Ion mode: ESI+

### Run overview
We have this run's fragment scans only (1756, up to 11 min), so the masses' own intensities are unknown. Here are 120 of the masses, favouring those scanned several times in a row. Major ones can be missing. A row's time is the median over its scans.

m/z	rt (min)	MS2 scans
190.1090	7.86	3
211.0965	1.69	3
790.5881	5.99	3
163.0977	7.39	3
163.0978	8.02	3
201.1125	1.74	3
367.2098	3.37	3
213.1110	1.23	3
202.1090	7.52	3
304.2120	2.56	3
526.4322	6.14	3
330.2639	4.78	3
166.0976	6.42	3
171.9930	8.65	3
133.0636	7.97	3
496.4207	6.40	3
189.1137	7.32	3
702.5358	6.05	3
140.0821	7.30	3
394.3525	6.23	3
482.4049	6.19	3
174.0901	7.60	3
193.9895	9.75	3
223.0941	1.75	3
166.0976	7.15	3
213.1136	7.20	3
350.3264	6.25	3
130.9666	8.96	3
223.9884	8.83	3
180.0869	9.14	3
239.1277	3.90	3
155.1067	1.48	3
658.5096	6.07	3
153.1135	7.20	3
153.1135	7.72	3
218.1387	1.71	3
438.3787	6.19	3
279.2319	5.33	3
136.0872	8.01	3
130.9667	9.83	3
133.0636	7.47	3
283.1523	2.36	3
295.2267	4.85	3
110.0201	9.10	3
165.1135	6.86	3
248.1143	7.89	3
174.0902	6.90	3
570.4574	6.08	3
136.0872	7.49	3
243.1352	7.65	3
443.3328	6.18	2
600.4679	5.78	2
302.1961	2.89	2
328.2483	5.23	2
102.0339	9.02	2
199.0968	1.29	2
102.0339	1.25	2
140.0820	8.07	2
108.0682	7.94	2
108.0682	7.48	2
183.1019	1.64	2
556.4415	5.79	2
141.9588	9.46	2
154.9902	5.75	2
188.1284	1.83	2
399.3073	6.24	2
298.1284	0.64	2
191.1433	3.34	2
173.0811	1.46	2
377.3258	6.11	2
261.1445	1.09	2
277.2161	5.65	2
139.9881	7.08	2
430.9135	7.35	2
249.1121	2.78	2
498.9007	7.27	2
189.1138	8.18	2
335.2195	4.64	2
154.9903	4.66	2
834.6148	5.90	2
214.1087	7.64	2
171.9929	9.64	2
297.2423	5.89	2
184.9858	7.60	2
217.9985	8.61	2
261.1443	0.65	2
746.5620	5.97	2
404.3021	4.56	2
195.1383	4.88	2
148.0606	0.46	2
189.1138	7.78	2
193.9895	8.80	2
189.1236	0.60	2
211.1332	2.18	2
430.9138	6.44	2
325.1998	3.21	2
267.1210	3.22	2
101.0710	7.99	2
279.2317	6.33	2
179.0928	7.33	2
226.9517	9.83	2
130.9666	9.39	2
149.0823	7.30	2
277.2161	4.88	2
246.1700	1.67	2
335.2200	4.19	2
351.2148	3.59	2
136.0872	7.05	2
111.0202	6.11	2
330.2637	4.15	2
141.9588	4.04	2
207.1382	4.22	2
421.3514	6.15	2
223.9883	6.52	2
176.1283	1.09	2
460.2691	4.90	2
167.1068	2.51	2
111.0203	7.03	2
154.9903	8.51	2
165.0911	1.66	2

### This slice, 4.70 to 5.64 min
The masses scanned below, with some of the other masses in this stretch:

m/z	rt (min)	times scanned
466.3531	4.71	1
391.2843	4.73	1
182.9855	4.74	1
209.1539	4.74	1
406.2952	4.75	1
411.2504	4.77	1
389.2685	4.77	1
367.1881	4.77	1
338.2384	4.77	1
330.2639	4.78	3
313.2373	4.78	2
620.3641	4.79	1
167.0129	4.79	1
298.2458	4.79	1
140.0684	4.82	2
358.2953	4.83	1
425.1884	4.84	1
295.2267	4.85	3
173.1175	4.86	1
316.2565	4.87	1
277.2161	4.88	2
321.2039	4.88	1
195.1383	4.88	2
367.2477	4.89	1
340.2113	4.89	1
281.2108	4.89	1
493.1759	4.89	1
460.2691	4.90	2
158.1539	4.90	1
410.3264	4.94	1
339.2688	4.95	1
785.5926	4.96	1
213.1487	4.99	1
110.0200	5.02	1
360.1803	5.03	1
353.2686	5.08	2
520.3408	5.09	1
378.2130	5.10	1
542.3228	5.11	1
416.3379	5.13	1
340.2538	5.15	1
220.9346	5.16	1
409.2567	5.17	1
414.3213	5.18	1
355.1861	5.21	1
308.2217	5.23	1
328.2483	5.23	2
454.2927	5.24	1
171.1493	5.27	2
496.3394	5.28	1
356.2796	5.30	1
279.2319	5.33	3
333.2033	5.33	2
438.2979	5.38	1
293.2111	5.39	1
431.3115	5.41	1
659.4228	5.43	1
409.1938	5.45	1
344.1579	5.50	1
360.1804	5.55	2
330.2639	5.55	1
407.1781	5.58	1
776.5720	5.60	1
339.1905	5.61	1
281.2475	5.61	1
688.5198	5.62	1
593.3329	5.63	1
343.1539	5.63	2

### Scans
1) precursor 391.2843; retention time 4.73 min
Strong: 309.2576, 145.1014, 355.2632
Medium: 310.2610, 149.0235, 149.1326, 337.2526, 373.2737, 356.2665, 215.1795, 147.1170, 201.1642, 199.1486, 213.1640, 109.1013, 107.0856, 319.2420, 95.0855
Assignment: [M+H]+ of 12-Ketolithocholic acid (C24H38O4); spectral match. CC(CCC(=O)O)C1CCC2C3CCC4CC(O)CCC4(C)C3CC(=O)C12C. Compound class: Lipids and lipid-like molecules / Steroids and steroid derivatives.
Fragment ions:
95.0855 C7H11+
107.0856 C8H11+
109.1013 C8H13+
145.1014 C11H13+
147.1170 C11H15+
149.1326 C11H17+
199.1486 C15H19+ loss of C9H20O4
201.1642 C15H21+ loss of C9H18O4
213.1640 C16H21+ loss of C8H18O4
215.1795 C16H23+ loss of C8H16O4
309.2576 C23H33+
319.2420 C24H31+
337.2526 C24H33O+ loss of 3 H2O
355.2632 C24H35O2+ loss of 2 H2O
373.2737 C24H37O3+ loss of H2O

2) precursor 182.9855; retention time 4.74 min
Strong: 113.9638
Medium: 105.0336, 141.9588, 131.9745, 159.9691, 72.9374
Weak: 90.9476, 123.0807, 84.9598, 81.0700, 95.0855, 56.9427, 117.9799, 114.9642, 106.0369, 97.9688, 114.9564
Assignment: Reads as inorganic or metal-containing ion.

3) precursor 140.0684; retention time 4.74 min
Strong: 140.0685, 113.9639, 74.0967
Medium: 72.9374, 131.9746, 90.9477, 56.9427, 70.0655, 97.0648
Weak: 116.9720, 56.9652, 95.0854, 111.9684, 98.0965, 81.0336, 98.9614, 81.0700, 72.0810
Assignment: Fragments with one fitting formula: 70.0655 C4H8N+.

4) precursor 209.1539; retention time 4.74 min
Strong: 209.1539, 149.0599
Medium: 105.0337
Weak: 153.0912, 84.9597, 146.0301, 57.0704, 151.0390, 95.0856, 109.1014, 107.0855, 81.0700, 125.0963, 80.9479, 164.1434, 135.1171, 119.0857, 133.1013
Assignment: Best ion formula, uncertain: C13H21O2+.

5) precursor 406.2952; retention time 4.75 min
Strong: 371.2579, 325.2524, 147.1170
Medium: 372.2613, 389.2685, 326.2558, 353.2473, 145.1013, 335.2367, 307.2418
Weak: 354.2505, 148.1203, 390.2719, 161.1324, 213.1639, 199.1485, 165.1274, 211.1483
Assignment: Ion formula C24H40NO4+; adduct and structure open. Likely class: Steroids and steroid derivatives.
Fragment ions:
145.1013 C11H13+
147.1170 C11H15+
161.1324 C12H17+
165.1274 C11H17O+
199.1485 C15H19+
213.1639 C16H21+ loss of C8H19NO4
307.2418 C23H31+
325.2524 C23H33O+
335.2367 C24H31O+
353.2473 C24H33O2+ loss of 2 H2O + NH3
371.2579 C24H35O3+ loss of H2O + NH3
389.2685 C24H37O4+ loss of NH3

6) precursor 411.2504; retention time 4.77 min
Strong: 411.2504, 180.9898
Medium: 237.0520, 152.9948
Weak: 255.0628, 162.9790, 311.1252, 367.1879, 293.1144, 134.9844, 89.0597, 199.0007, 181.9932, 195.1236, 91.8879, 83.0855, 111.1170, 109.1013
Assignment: C24H36NaO4+; most likely C24H36O4 as [M+Na]+. No structure assigned. Likely class: Steroids and steroid derivatives. Another ion of the same compound would help confirm this.
Fragment ions:
255.0628 C13H12NaO4+ loss of C11H24
311.1252 C17H20NaO4+ loss of C7H16
367.1879 C21H28NaO4+ loss of C3H8
411.2504 C24H36NaO4+ precursor

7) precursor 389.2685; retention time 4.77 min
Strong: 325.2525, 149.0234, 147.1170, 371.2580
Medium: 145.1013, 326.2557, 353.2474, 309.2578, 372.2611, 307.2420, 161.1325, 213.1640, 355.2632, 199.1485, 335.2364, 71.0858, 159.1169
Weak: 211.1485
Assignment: Elutes with scan 6, and together they fit one molecule, C24H36O4, as [M+Na]+ there and [M+H]+ here. So this ion is probably C24H37O4+.
Fragment ions:
71.0858 C5H11+
145.1013 C11H13+
147.1170 C11H15+
149.0234 C8H5O3+
159.1169 C12H15+
161.1325 C12H17+
199.1485 C15H19+ loss of C9H18O4
211.1485 C16H19+ loss of C8H18O4
213.1640 C16H21+ loss of C8H16O4
307.2420 C23H31+
309.2578 C23H33+ loss of CH4O4
325.2525 C23H33O+ loss of CH2O2 + H2O
335.2364 C24H31O+ loss of 3 H2O
353.2474 C24H33O2+ loss of 2 H2O
371.2580 C24H35O3+ loss of H2O

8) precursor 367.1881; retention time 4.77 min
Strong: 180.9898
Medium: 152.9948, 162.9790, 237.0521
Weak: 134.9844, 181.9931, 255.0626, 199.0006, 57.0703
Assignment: C16H32O7P+; most likely C16H31O7P as [M+H]+. No structure assigned. Likely class: Organic phosphonic acids and derivatives.
Candidates for C16H31O7P [M+H]+, with the chance of each:
CCCCOC(=O)CC(C(=O)O)P(=O)(OCCCC)OCCCC (in silico): 7%
CCCCOC(=O)CC(C(=O)OCCCC)P(=O)(OCC)OCC (in silico): 5%
none of these: 88%
Fragment ions:
134.9844 C3H4O4P+
152.9948 C3H6O5P+
162.9790 C4H4O5P+
180.9898 C4H6O6P+ loss of C12H26O
237.0521 C8H14O6P+ loss of C8H18O
255.0626 C8H16O7P+ loss of C8H16

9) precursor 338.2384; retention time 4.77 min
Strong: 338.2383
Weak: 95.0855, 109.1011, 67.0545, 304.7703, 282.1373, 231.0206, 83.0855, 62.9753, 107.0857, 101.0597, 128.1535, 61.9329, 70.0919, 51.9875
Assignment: Best ion formula, uncertain: C18H34NaO4+. What was isolated is the M+1 isotope of that ion.

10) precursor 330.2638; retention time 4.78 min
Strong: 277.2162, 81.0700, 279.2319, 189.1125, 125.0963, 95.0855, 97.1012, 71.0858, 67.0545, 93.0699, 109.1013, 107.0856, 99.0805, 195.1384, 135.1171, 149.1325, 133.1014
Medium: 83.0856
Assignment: Ion formula C18H36NO4+; adduct and structure open.
Fragment ions:
67.0545 C5H7+
71.0858 C5H11+
81.0700 C6H9+
83.0856 C6H11+
93.0699 C7H9+
95.0855 C7H11+
97.1012 C7H13+
99.0805 C6H11O+
107.0856 C8H11+
109.1013 C8H13+
125.0963 C8H13O+
133.1014 C10H13+
135.1171 C10H15+
149.1325 C11H17+
189.1125 C9H17O4+ loss of C9H19N
277.2162 C18H29O2+ loss of 2 H2O + NH3

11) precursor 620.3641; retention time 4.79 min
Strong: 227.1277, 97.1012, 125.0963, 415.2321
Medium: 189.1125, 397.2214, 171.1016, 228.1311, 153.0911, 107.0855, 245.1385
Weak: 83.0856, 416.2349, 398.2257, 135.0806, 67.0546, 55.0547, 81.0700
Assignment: Best ion formula, uncertain: C30H54NO12+.
Fragment ions:
55.0547 C4H7+
67.0546 C5H7+
81.0700 C6H9+
83.0856 C6H11+
97.1012 C7H13+
107.0855 C8H11+
125.0963 C8H13O+
135.0806 C9H11O+
153.0911 C9H13O2+
171.1016 C9H15O3+
189.1125 C9H17O4+
227.1277 C12H19O4+
245.1385 C12H21O5+
397.2214 C21H33O7+
415.2321 C21H35O8+

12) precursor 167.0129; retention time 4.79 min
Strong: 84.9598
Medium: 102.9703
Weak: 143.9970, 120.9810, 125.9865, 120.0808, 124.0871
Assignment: Reads as inorganic or metal-containing ion.

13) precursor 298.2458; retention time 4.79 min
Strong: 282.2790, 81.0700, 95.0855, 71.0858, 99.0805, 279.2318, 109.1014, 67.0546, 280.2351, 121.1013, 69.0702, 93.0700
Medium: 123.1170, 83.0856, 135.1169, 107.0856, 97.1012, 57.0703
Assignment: Ion formula C18H33O3+; adduct and structure open. What was isolated is the M+1 isotope of that ion.

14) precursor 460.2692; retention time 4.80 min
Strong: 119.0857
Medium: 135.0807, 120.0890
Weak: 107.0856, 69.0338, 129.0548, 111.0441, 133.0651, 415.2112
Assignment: Best ion formula, uncertain: C26H38NO6+. A better scan would help confirm this.
Fragment ions:
107.0856 C8H11+
119.0857 C9H11+
135.0807 C9H11O+

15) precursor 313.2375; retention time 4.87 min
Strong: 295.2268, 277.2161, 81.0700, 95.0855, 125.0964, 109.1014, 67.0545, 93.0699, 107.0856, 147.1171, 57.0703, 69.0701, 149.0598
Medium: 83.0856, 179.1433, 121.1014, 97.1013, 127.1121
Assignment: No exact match. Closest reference: FA 18:2;O3 ([M+H-H2O]+ 311.2217), shifted by +2.0157 (+H2). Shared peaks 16, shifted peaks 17. That gives C18H33O4+. The link is tentative.
Fragment ions:
57.0703 C4H9+
67.0545 C5H7+
69.0701 C5H9+
81.0700 C6H9+
83.0856 C6H11+
93.0699 C7H9+
95.0855 C7H11+
97.1013 C7H13+
107.0856 C8H11+
109.1014 C8H13+
121.1014 C9H13+ loss of C9H20O4
125.0964 C8H13O+ loss of C10H20O3
127.1121 C8H15O+ loss of C10H18O3
147.1171 C11H15+
179.1433 C12H19O+ loss of C6H14O3
277.2161 C18H29O2+ loss of 2 H2O
295.2268 C18H31O3+ loss of H2O

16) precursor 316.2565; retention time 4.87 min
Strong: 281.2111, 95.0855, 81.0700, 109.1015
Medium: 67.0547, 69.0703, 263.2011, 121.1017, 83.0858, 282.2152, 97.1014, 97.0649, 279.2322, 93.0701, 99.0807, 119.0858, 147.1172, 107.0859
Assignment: Fragments with one fitting formula: 109.1015 C8H13+, 107.0859 C8H11+, 99.0807 C6H11O+, 97.1014 C7H13+, 97.0649 C6H9O+, 95.0855 C7H11+, 93.0701 C7H9+, 83.0858 C6H11+, 81.0700 C6H9+, 69.0703 C5H9+, 67.0547 C5H7+.

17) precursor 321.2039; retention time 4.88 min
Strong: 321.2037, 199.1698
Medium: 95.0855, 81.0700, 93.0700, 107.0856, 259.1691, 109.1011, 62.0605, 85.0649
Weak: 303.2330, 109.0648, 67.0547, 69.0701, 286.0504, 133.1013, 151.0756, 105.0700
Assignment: C17H30NaO4+; most likely C17H30O4 as [M+Na]+. No structure assigned. Another ion of the same compound would help confirm this.
Fragment ions:
67.0547 C5H7+
69.0701 C5H9+
81.0700 C6H9+
85.0649 C5H9O+
93.0700 C7H9+
95.0855 C7H11+
105.0700 C8H9+
107.0856 C8H11+
109.0648 C7H9O+
109.1011 C8H13+
133.1013 C10H13+
151.0756 C9H11O2+
199.1698 C12H23O2+ loss of C5H7NaO2
321.2037 C17H30NaO4+ precursor

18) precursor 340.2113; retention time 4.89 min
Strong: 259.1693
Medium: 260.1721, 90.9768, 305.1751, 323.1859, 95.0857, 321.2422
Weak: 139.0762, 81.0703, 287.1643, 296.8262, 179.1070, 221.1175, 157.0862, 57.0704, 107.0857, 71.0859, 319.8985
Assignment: C18H30NO5+; most likely C18H26O5 as [M+NH4]+. No structure assigned.
Fragment ions:
57.0704 C4H9+
71.0859 C5H11+
81.0703 C6H9+
95.0857 C7H11+
107.0857 C8H11+
139.0762 C8H11O2+
157.0862 C8H13O3+ loss of C10H17NO2
179.1070 C11H15O2+ loss of C7H15NO3
221.1175 C13H17O3+ loss of C5H13NO2
259.1693 C17H23O2+
287.1643 C18H23O3+ loss of 2 H2O + NH3
305.1751 C18H25O4+ loss of H2O + NH3
323.1859 C18H27O5+ loss of NH3

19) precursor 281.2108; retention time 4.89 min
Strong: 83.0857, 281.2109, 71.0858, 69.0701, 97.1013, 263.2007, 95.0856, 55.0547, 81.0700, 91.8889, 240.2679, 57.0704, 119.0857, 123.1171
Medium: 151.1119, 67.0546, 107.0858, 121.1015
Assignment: Ion formula C17H29O3+; adduct and structure open.
Fragment ions:
55.0547 C4H7+
57.0704 C4H9+
67.0546 C5H7+
69.0701 C5H9+
71.0858 C5H11+
81.0700 C6H9+
83.0857 C6H11+ loss of C11H18O3
95.0856 C7H11+ loss of C10H18O3
97.1013 C7H13+ loss of C10H16O3
107.0858 C8H11+ loss of C9H18O3
119.0857 C9H11+ loss of C8H18O3
121.1015 C9H13+ loss of C8H16O3
123.1171 C9H15+ loss of C8H14O3
151.1119 C10H15O+ loss of C7H14O2
263.2007 C17H27O2+ loss of H2O
281.2109 C17H29O3+ precursor

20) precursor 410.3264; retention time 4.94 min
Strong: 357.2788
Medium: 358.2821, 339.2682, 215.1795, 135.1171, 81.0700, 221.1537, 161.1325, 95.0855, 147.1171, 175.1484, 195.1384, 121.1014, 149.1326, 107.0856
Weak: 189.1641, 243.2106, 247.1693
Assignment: Deoxycholic acid, C24H40O4, [M+NH4]+, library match (level 2). SMILES CC(CCC(=O)O)C1CCC2C3CCC4CC(O)CCC4(C)C3CC(O)C12C Alternative with the same formula: ChenoDeoxyCholic acid (CC(CCC(=O)O)C1CCC2C3C(O)CC4CC(O)CCC4(C)C3CCC12C). (Steroids and steroid derivatives).
Fragment ions:
81.0700 C6H9+
95.0855 C7H11+
107.0856 C8H11+
121.1014 C9H13+
135.1171 C10H15+
147.1171 C11H15+
149.1326 C11H17+
161.1325 C12H17+
175.1484 C13H19+
189.1641 C14H21+
195.1384 C12H19O2+
215.1795 C16H23+
221.1537 C14H21O2+ loss of C10H23NO2
339.2682 C24H35O+
357.2788 C24H37O2+ loss of 2 H2O + NH3

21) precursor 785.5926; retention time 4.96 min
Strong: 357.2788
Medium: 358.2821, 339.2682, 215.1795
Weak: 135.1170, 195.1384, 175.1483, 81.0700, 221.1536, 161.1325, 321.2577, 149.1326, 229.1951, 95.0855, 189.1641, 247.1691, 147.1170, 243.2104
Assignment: Elutes with scan 20, and the two masses fit one molecule, C24H40O4, as [M+NH4]+ there and [2M+H]+ here. The ion is then C48H81O8+.
Fragment ions:
81.0700 C6H9+
95.0855 C7H11+
135.1170 C10H15+
147.1170 C11H15+
149.1326 C11H17+
161.1325 C12H17+
175.1483 C13H19+
189.1641 C14H21+
195.1384 C12H19O2+
215.1795 C16H23+
221.1536 C14H21O2+
229.1951 C17H25+
243.2104 C18H27+
247.1691 C16H23O2+
321.2577 C24H33+
339.2682 C24H35O+
357.2788 C24H37O2+

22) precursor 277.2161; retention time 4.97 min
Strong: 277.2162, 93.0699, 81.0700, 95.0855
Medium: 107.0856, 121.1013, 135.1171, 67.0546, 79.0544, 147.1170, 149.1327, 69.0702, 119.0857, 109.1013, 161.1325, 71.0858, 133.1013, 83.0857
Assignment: Ion formula C18H29O2+; adduct and structure open.
Fragment ions:
67.0546 C5H7+
69.0702 C5H9+
71.0858 C5H11+
79.0544 C6H7+ loss of C12H22O2
81.0700 C6H9+ loss of C12H20O2
83.0857 C6H11+ loss of C12H18O2
93.0699 C7H9+ loss of C11H20O2
95.0855 C7H11+ loss of C11H18O2
107.0856 C8H11+ loss of C10H18O2
109.1013 C8H13+ loss of C10H16O2
119.0857 C9H11+ loss of C9H18O2
121.1013 C9H13+ loss of C9H16O2
133.1013 C10H13+ loss of C8H16O2
135.1171 C10H15+ loss of C8H14O2
147.1170 C11H15+ loss of C7H14O2
149.1327 C11H17+ loss of C7H12O2
161.1325 C12H17+ loss of C6H12O2
277.2162 C18H29O2+ precursor

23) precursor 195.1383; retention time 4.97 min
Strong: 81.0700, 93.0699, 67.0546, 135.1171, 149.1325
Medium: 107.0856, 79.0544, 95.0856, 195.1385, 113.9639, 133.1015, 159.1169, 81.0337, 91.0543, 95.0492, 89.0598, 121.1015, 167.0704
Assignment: Ion formula C12H19O2+; adduct and structure open.
Fragment ions:
67.0546 C5H7+ loss of C7H12O2
79.0544 C6H7+ loss of C6H12O2
81.0337 C5H5O+ loss of C7H14O
81.0700 C6H9+ loss of C6H10O2
91.0543 C7H7+ loss of C5H12O2
93.0699 C7H9+ loss of C5H10O2
95.0492 C6H7O+ loss of C6H12O
95.0856 C7H11+ loss of C5H8O2
107.0856 C8H11+ loss of C4H8O2
121.1015 C9H13+ loss of C3H6O2
133.1015 C10H13+ loss of C2H6O2
135.1171 C10H15+ loss of C2H4O2
149.1325 C11H17+ loss of CH2O2
159.1169 C12H15+ loss of 2 H2O
195.1385 C12H19O2+ precursor

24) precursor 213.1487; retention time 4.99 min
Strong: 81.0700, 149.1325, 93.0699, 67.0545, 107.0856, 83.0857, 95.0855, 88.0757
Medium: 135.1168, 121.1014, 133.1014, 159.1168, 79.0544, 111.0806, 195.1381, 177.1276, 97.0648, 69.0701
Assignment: Ion formula C12H21O3+; adduct and structure open.
Candidates for C12H22O4 [M+H-H2O]+, with the chance of each:
Dodecanedioic acid, O=C(O)CCCCCCCCCCC(=O)O: 13%
none of these: 87%
Fragment ions:
67.0545 C5H7+ loss of C7H14O3
69.0701 C5H9+ loss of C7H12O3
79.0544 C6H7+ loss of C6H14O3
81.0700 C6H9+ loss of C6H12O3
83.0857 C6H11+ loss of C6H10O3
93.0699 C7H9+ loss of C5H12O3
95.0855 C7H11+ loss of C5H10O3
97.0648 C6H9O+ loss of C6H12O2
107.0856 C8H11+ loss of C4H10O3
111.0806 C7H11O+ loss of C5H10O2
121.1014 C9H13+ loss of C3H8O3
133.1014 C10H13+
135.1168 C10H15+ loss of C2H6O3
149.1325 C11H17+ loss of CH2O2 + H2O
159.1168 C12H15+ loss of 3 H2O
177.1276 C12H17O+ loss of 2 H2O
195.1381 C12H19O2+ loss of H2O

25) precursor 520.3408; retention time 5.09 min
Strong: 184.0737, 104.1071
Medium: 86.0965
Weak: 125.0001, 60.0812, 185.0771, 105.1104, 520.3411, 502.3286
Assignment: Level 3: LPC 18:2 | C26H50NO7P | [M+H]+.
Fragment ions:
60.0812 C3H10N+
86.0965 C5H12N+
104.1071 C5H14NO+
125.0001 C2H6O4P+
184.0737 C5H15NO4P+
520.3411 C26H51NO7P+ precursor

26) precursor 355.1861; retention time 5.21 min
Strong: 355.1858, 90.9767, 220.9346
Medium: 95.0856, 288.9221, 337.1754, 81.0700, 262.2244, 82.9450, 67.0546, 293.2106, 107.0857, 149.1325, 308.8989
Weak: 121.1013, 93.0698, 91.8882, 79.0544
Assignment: Neutral losses: H2O to 337.1754. Fragments with one fitting formula: 149.1325 C11H17+, 121.1013 C9H13+, 107.0857 C8H11+, 95.0856 C7H11+, 93.0698 C7H9+, 81.0700 C6H9+, 79.0544 C6H7+, 67.0546 C5H7+.

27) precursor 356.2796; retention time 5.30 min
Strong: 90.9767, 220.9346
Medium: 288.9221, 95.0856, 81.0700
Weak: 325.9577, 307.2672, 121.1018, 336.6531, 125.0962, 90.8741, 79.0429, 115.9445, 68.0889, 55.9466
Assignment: Best ion formula, uncertain: C20H38NO4+. Another ion of the same compound would help confirm this. Some main peaks are unassigned, so the spectrum may be mixed.

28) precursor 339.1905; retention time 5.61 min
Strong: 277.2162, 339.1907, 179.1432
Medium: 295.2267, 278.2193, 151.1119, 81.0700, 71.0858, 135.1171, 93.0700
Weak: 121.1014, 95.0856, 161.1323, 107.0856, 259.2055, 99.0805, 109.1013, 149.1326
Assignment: Fragments with one fitting formula: 161.1323 C12H17+, 151.1119 C10H15O+, 135.1171 C10H15+, 121.1014 C9H13+, 107.0856 C8H11+, 99.0805 C6H11O+, 95.0856 C7H11+, 93.0700 C7H9+, 81.0700 C6H9+, 71.0858 C5H11+.

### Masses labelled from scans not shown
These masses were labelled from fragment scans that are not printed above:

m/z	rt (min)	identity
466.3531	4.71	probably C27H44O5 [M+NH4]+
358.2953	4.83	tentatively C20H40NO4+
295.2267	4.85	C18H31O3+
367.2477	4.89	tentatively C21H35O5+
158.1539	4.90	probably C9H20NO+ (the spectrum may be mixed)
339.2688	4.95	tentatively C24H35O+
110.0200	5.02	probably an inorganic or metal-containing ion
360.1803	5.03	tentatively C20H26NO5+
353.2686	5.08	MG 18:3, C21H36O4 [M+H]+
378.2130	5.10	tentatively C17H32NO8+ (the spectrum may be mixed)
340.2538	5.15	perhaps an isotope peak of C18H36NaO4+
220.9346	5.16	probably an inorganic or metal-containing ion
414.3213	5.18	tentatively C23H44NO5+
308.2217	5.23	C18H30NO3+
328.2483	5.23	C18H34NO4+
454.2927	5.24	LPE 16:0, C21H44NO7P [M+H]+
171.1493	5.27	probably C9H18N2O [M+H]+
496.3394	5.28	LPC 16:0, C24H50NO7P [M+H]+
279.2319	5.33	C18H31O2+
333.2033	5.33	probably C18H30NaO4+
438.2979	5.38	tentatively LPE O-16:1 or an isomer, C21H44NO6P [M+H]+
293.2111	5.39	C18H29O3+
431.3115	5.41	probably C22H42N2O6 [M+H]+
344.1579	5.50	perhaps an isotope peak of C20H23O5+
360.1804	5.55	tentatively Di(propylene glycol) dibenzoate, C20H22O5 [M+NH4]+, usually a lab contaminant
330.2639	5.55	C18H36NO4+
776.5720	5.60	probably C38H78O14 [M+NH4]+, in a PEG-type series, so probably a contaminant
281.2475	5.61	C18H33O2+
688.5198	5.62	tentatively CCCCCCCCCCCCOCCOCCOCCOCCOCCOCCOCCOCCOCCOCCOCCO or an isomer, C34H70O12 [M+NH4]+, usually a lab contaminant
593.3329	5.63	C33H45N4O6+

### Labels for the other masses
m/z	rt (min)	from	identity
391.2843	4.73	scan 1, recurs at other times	putatively 12-Ketolithocholic acid, C24H38O4 [M+H]+ (perhaps background, or a peak's tail)
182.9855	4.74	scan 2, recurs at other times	probably an inorganic or metal-containing ion (perhaps background, or a peak's tail)
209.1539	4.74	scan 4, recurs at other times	tentatively C13H21O2+ (perhaps background, or a peak's tail)
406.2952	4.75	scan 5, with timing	probably [M+NH4]+ of the molecule that gives 411.2504 (C24H36O4)
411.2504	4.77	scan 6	probably C24H36O4 [M+Na]+
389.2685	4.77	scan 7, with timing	probably [M+H]+ of the molecule that gives 411.2504 (C24H36O4)
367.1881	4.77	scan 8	probably C16H31O7P [M+H]+
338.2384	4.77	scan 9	perhaps an isotope peak of C18H34NaO4+
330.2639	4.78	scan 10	C18H36NO4+
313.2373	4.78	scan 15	C18H33O4+
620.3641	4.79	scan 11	tentatively C30H54NO12+
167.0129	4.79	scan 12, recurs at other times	probably an inorganic or metal-containing ion (perhaps background, or a peak's tail)
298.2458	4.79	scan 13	perhaps an isotope peak of C18H33O3+
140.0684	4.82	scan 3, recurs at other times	not assigned (perhaps background, or a peak's tail)
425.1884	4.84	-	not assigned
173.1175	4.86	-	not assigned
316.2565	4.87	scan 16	not assigned
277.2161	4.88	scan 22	C18H29O2+
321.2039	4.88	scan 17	probably C17H30O4 [M+Na]+
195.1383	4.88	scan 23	C12H19O2+
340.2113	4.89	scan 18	probably C18H26O5 [M+NH4]+
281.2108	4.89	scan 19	C17H29O3+
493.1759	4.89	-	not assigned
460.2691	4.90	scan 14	tentatively C26H38NO6+
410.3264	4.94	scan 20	putatively Deoxycholic acid or an isomer, C24H40O4 [M+NH4]+
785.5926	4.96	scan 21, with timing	probably [2M+H]+ of the molecule that gives 410.3264 (putatively Deoxycholic acid or an isomer)
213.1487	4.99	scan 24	C12H21O3+
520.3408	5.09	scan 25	LPC 18:2, C26H50NO7P [M+H]+
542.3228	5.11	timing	probably [M+Na]+ of the molecule that gives 520.3408 (LPC 18:2)
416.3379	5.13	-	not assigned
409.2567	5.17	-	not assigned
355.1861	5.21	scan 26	not assigned
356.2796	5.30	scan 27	tentatively C20H38NO4+ (the spectrum may be mixed)
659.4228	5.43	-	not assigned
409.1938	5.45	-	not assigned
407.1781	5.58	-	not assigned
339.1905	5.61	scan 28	not assigned
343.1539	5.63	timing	probably [M+H]+ of the molecule that gives 360.1804 (tentatively Di(propylene glycol) dibenzoate), usually a lab contaminant

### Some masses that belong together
- At 4.77 min, 3 masses probably come from one molecule, C24H36O4: 411.2504 [M+Na]+, 389.2685 [M+H]+ and 406.2952 [M+NH4]+.
- At 4.94 min, 2 masses probably come from one molecule, putatively Deoxycholic acid or an isomer (C24H40O4): 410.3264 [M+NH4]+ and 785.5926 [2M+H]+.
- At 5.09 min, 2 masses probably come from one molecule, LPC 18:2 (C26H50NO7P): 520.3408 [M+H]+ and 542.3228 [M+Na]+.
- At 5.55 min, 2 masses probably come from one molecule, tentatively Di(propylene glycol) dibenzoate (C20H22O5), usually a lab contaminant: 360.1804 [M+NH4]+ and 343.1539 [M+H]+.